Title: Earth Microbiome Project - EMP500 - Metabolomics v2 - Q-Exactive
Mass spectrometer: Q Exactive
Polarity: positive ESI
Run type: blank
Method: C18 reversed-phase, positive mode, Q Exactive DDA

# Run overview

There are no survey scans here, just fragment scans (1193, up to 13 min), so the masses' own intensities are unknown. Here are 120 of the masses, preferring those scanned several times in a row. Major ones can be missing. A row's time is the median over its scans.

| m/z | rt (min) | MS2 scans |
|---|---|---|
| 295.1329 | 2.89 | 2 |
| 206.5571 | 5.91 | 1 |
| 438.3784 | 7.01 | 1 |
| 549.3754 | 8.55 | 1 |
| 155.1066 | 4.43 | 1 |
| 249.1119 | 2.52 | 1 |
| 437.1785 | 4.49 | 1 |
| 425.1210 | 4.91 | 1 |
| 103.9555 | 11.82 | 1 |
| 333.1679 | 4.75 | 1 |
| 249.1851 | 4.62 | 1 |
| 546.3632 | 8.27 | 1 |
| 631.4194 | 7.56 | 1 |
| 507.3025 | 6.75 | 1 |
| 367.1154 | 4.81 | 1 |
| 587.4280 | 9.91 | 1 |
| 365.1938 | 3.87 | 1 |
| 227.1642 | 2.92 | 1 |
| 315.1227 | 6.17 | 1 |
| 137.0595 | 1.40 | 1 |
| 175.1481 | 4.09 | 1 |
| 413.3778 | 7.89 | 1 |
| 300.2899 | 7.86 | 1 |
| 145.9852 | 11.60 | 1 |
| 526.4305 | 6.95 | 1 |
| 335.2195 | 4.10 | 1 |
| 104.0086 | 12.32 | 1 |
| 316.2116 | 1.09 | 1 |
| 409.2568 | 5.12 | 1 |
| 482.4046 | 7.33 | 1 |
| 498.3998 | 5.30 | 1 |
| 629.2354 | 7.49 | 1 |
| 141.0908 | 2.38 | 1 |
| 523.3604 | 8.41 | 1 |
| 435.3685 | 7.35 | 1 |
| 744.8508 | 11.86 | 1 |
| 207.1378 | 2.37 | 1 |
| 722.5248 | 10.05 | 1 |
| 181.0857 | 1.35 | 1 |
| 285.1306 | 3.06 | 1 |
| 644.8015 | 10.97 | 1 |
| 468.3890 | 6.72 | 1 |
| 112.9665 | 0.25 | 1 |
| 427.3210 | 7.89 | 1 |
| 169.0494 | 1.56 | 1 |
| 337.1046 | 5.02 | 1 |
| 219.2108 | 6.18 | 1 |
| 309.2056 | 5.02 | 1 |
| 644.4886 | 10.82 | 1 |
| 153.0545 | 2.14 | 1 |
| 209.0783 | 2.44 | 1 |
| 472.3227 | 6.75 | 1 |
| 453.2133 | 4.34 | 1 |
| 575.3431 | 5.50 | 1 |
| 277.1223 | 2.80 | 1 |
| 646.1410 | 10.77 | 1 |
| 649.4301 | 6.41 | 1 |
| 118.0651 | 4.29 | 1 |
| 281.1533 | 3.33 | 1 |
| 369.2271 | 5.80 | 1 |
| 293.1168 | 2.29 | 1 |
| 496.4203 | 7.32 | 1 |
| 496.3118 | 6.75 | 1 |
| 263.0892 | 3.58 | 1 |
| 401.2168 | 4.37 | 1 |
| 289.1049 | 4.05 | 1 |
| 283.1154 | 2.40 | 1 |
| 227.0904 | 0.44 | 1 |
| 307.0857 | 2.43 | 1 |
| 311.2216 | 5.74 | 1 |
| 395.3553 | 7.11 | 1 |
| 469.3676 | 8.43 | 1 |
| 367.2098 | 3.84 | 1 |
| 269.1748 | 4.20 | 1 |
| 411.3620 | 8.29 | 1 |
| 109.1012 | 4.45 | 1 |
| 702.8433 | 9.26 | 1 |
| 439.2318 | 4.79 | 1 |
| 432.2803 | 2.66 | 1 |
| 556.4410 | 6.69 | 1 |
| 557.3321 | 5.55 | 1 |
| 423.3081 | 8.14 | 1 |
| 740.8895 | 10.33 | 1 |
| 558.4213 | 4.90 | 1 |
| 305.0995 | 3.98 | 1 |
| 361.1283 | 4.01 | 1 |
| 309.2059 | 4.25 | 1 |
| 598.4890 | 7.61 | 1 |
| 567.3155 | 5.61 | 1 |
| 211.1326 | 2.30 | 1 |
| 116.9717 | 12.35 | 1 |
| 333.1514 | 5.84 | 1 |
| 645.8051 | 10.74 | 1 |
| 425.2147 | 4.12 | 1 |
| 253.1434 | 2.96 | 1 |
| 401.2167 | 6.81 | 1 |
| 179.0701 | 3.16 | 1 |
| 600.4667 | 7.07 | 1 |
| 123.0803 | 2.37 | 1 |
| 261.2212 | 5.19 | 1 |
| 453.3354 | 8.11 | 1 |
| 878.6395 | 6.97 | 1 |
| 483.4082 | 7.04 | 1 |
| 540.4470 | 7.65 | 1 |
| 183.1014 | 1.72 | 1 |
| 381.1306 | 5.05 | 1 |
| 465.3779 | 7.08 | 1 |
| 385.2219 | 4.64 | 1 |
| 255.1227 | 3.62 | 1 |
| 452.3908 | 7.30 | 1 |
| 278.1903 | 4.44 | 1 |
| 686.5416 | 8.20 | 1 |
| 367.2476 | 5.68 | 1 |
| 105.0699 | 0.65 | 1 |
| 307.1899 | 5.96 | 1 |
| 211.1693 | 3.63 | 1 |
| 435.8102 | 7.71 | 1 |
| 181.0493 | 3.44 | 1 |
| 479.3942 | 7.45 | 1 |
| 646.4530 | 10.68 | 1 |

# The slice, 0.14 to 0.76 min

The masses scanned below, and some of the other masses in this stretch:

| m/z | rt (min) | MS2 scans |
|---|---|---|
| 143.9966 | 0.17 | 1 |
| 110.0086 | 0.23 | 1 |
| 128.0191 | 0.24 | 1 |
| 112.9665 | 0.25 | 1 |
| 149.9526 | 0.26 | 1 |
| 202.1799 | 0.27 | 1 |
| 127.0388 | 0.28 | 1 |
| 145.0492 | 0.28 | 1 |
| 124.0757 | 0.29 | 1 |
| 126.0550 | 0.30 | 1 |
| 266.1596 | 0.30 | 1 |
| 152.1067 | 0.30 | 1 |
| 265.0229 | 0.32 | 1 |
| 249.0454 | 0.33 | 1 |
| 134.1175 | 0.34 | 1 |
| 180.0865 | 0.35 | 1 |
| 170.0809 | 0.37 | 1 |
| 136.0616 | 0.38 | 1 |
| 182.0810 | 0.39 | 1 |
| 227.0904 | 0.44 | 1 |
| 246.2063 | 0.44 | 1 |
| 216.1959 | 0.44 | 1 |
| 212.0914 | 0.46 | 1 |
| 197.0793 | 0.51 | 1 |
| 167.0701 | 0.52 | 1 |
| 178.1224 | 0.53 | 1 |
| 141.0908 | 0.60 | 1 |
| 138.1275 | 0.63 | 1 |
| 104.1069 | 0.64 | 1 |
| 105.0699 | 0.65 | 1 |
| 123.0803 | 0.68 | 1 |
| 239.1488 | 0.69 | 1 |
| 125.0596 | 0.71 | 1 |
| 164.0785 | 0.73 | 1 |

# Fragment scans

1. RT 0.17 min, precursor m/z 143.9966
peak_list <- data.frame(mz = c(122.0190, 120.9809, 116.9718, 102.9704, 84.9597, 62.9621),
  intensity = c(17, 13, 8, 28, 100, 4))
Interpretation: Likely inorganic or metal-containing ion.

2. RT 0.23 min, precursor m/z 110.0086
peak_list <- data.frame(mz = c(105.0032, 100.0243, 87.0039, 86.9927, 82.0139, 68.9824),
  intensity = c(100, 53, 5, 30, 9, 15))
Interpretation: Reads as magnesium adduct ion (MgC3H4NO2+).

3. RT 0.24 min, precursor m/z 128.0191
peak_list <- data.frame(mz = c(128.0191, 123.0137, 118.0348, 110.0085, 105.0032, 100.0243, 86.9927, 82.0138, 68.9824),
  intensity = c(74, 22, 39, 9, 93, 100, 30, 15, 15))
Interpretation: Reads as magnesium adduct ion (MgC3H6NO3+).

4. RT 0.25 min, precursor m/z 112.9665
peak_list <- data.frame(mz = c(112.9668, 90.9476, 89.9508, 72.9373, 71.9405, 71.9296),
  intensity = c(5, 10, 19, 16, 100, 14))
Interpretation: Likely inorganic or metal-containing ion.

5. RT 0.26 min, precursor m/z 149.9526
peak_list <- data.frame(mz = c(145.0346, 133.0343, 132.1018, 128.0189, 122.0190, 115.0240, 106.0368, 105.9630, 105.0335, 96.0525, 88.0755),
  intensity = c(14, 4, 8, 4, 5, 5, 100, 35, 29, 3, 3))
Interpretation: Likely inorganic or metal-containing ion. A better scan would help confirm this.

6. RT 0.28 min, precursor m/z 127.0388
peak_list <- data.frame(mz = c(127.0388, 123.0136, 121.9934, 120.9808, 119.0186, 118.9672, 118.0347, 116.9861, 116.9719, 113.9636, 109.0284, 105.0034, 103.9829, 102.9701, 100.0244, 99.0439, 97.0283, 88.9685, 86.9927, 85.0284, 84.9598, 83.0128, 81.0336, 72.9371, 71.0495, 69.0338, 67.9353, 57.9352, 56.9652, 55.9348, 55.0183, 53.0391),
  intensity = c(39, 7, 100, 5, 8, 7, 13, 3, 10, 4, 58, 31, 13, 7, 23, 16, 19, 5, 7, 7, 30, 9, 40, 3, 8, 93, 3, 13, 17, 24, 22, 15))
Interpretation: Composition C6H7O3+; not identified further.
Peaks:
- 53.0391 C4H5+ (C2H2O3 lost)
- 55.0183 C3H3O+ (C3H4O2 lost)
- 69.0338 C4H5O+ (C2H2O2 lost)
- 71.0495 C4H7O+ (C2O2 lost)
- 81.0336 C5H5O+ (CH2O2 lost)
- 83.0128 C4H3O2+ (C2H4O lost)
- 85.0284 C4H5O2+ (C2H2O lost)
- 97.0283 C5H5O2+ (CH2O lost)
- 99.0439 C5H7O2+ (CO lost)
- 109.0284 C6H5O2+ (H2O lost)
- 127.0388 C6H7O3+ precursor

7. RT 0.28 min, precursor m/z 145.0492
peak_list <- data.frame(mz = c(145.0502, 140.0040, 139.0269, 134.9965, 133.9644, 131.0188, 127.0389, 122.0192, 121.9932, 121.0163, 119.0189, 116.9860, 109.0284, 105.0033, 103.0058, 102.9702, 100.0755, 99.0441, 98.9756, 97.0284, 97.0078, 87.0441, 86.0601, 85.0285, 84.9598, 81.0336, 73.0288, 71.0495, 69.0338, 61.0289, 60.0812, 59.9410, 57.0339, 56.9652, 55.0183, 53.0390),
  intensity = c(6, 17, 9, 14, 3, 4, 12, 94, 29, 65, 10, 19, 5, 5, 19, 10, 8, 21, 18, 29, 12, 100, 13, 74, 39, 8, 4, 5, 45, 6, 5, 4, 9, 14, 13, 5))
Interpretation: Composition C6H9O4+; not identified further. Some main peaks are unassigned, so the spectrum may be mixed.

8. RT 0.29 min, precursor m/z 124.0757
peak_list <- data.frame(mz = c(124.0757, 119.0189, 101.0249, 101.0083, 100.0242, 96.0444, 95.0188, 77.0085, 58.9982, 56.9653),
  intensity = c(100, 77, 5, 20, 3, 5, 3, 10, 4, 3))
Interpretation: Composition C7H10NO+; not identified further.

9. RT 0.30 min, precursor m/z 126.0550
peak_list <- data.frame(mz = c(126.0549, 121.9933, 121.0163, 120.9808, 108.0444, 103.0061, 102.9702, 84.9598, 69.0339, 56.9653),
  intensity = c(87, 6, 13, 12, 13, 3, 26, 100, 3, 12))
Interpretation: Composition C6H8NO2+; not identified further. Some main peaks are unassigned, so the spectrum may be mixed.

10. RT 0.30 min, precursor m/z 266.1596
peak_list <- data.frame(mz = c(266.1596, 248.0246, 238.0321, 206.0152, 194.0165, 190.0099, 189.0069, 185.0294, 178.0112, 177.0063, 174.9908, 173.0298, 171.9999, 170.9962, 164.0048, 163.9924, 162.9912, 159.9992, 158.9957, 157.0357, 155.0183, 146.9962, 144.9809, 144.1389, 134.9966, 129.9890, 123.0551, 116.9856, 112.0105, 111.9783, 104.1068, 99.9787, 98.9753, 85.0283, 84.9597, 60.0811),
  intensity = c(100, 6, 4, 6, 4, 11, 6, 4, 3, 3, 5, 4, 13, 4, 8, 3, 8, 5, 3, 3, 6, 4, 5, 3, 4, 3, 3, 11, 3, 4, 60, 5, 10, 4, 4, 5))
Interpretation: Composition C11H24NO6+; not identified further. A better scan would help confirm this.

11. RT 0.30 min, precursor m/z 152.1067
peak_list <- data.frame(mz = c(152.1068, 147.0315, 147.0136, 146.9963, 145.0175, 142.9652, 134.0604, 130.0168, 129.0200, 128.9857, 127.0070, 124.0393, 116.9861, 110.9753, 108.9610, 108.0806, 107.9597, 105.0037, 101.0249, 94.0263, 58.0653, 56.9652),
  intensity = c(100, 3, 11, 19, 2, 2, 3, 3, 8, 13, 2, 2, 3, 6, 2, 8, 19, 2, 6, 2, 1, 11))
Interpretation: Composition C9H14NO+; not identified further. A better scan would help confirm this.

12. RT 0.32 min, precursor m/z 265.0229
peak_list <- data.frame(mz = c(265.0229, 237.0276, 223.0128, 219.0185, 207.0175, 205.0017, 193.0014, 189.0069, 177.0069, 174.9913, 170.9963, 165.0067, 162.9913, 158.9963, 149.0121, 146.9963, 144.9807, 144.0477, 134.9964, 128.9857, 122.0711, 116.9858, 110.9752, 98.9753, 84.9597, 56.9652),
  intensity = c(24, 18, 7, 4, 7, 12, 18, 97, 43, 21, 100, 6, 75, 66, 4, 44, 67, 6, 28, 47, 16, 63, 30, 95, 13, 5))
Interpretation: Reads as calcium adduct ion (CaC7H13O8+).

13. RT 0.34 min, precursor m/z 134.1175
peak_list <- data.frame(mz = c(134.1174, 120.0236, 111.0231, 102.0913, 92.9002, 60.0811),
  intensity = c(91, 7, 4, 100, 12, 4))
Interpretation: Likely formula C6H16NO2 ([M]+, ion C6H16NO2+).
Peaks:
- 60.0811 C3H10N+ (C3H6O2 lost)
- 102.0913 C5H12NO+ (CH4O lost)
- 134.1174 C6H16NO2+ precursor
Candidates for C6H16NO2 [M]+, with the chance of each:
- 0.20 COC(O)C[N+](C)(C)C (in silico)
- 0.80 not listed

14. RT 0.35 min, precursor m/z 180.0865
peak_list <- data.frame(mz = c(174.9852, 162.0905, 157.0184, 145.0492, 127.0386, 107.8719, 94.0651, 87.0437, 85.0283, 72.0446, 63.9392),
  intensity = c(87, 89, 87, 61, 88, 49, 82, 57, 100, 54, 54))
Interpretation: Composition C6H14NO5+; not identified further.

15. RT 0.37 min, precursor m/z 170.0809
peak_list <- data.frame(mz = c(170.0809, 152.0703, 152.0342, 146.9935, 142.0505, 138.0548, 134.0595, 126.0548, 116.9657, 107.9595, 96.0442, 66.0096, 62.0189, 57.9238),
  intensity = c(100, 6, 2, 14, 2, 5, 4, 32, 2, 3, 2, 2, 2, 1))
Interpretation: Likely formula C8H11NO3 ([M+H]+, ion C8H12NO3+).
Peaks:
- 96.0442 C5H6NO+ (C3H6O2 lost)
- 126.0548 C6H8NO2+ (C2H4O lost)
- 134.0595 C8H8NO+ (2 H2O lost)
- 138.0548 C7H8NO2+ (CH4O lost)
- 142.0505 C6H8NO3+ (C2H4 lost)
- 152.0703 C8H10NO2+ (H2O lost)
- 170.0809 C8H12NO3+ precursor

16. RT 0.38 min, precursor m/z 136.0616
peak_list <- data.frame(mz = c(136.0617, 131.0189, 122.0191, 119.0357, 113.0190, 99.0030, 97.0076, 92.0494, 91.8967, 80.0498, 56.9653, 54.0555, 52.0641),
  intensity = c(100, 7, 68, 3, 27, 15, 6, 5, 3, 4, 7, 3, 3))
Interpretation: Composition C5H6N5+; not identified further.

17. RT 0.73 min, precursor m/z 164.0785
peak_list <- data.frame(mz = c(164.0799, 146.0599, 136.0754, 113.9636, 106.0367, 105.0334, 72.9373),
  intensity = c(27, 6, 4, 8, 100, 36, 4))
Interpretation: Composition C10H11O2+; not identified further. The selected precursor is its M+1 isotope peak.

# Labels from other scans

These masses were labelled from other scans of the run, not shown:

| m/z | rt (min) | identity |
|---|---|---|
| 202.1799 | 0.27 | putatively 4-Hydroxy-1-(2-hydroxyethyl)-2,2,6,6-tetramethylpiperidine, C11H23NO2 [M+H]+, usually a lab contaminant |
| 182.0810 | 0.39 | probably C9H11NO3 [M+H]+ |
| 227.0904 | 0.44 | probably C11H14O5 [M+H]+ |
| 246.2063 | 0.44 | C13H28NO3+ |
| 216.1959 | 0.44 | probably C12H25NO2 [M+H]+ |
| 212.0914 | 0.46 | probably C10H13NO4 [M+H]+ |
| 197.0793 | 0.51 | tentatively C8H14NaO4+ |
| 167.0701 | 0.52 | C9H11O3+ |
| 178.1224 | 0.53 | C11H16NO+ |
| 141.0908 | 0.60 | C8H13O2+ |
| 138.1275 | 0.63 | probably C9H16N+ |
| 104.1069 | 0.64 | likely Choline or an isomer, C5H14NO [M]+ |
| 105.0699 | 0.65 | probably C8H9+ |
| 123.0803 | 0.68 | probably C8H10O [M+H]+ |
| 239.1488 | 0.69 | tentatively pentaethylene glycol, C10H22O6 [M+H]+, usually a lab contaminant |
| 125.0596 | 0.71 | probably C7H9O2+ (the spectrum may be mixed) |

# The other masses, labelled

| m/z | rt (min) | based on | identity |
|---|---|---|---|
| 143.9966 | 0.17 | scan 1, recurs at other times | probably an inorganic or metal-containing ion (perhaps background, or a peak's tail) |
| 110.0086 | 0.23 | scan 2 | probably a magnesium adduct ion |
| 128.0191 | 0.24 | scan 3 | probably a magnesium adduct ion |
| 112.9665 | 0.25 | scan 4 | probably an inorganic or metal-containing ion |
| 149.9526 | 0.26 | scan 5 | probably an inorganic or metal-containing ion |
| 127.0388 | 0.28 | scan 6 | C6H7O3+ |
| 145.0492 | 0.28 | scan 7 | probably C6H9O4+ (the spectrum may be mixed) |
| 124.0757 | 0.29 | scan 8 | probably C7H10NO+ |
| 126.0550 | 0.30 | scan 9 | probably C6H8NO2+ (the spectrum may be mixed) |
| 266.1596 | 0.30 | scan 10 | probably C11H24NO6+ |
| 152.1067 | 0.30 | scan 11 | probably C9H14NO+ |
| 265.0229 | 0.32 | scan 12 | probably a calcium adduct ion |
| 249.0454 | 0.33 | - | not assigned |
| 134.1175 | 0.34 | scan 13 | probably C6H16NO2 [M]+ |
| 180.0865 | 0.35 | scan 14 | probably C6H14NO5+ |
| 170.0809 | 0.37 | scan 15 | probably C8H11NO3 [M+H]+ |
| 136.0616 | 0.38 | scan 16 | probably C5H6N5+ |
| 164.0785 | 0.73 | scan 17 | perhaps an isotope peak of C10H11O2+ |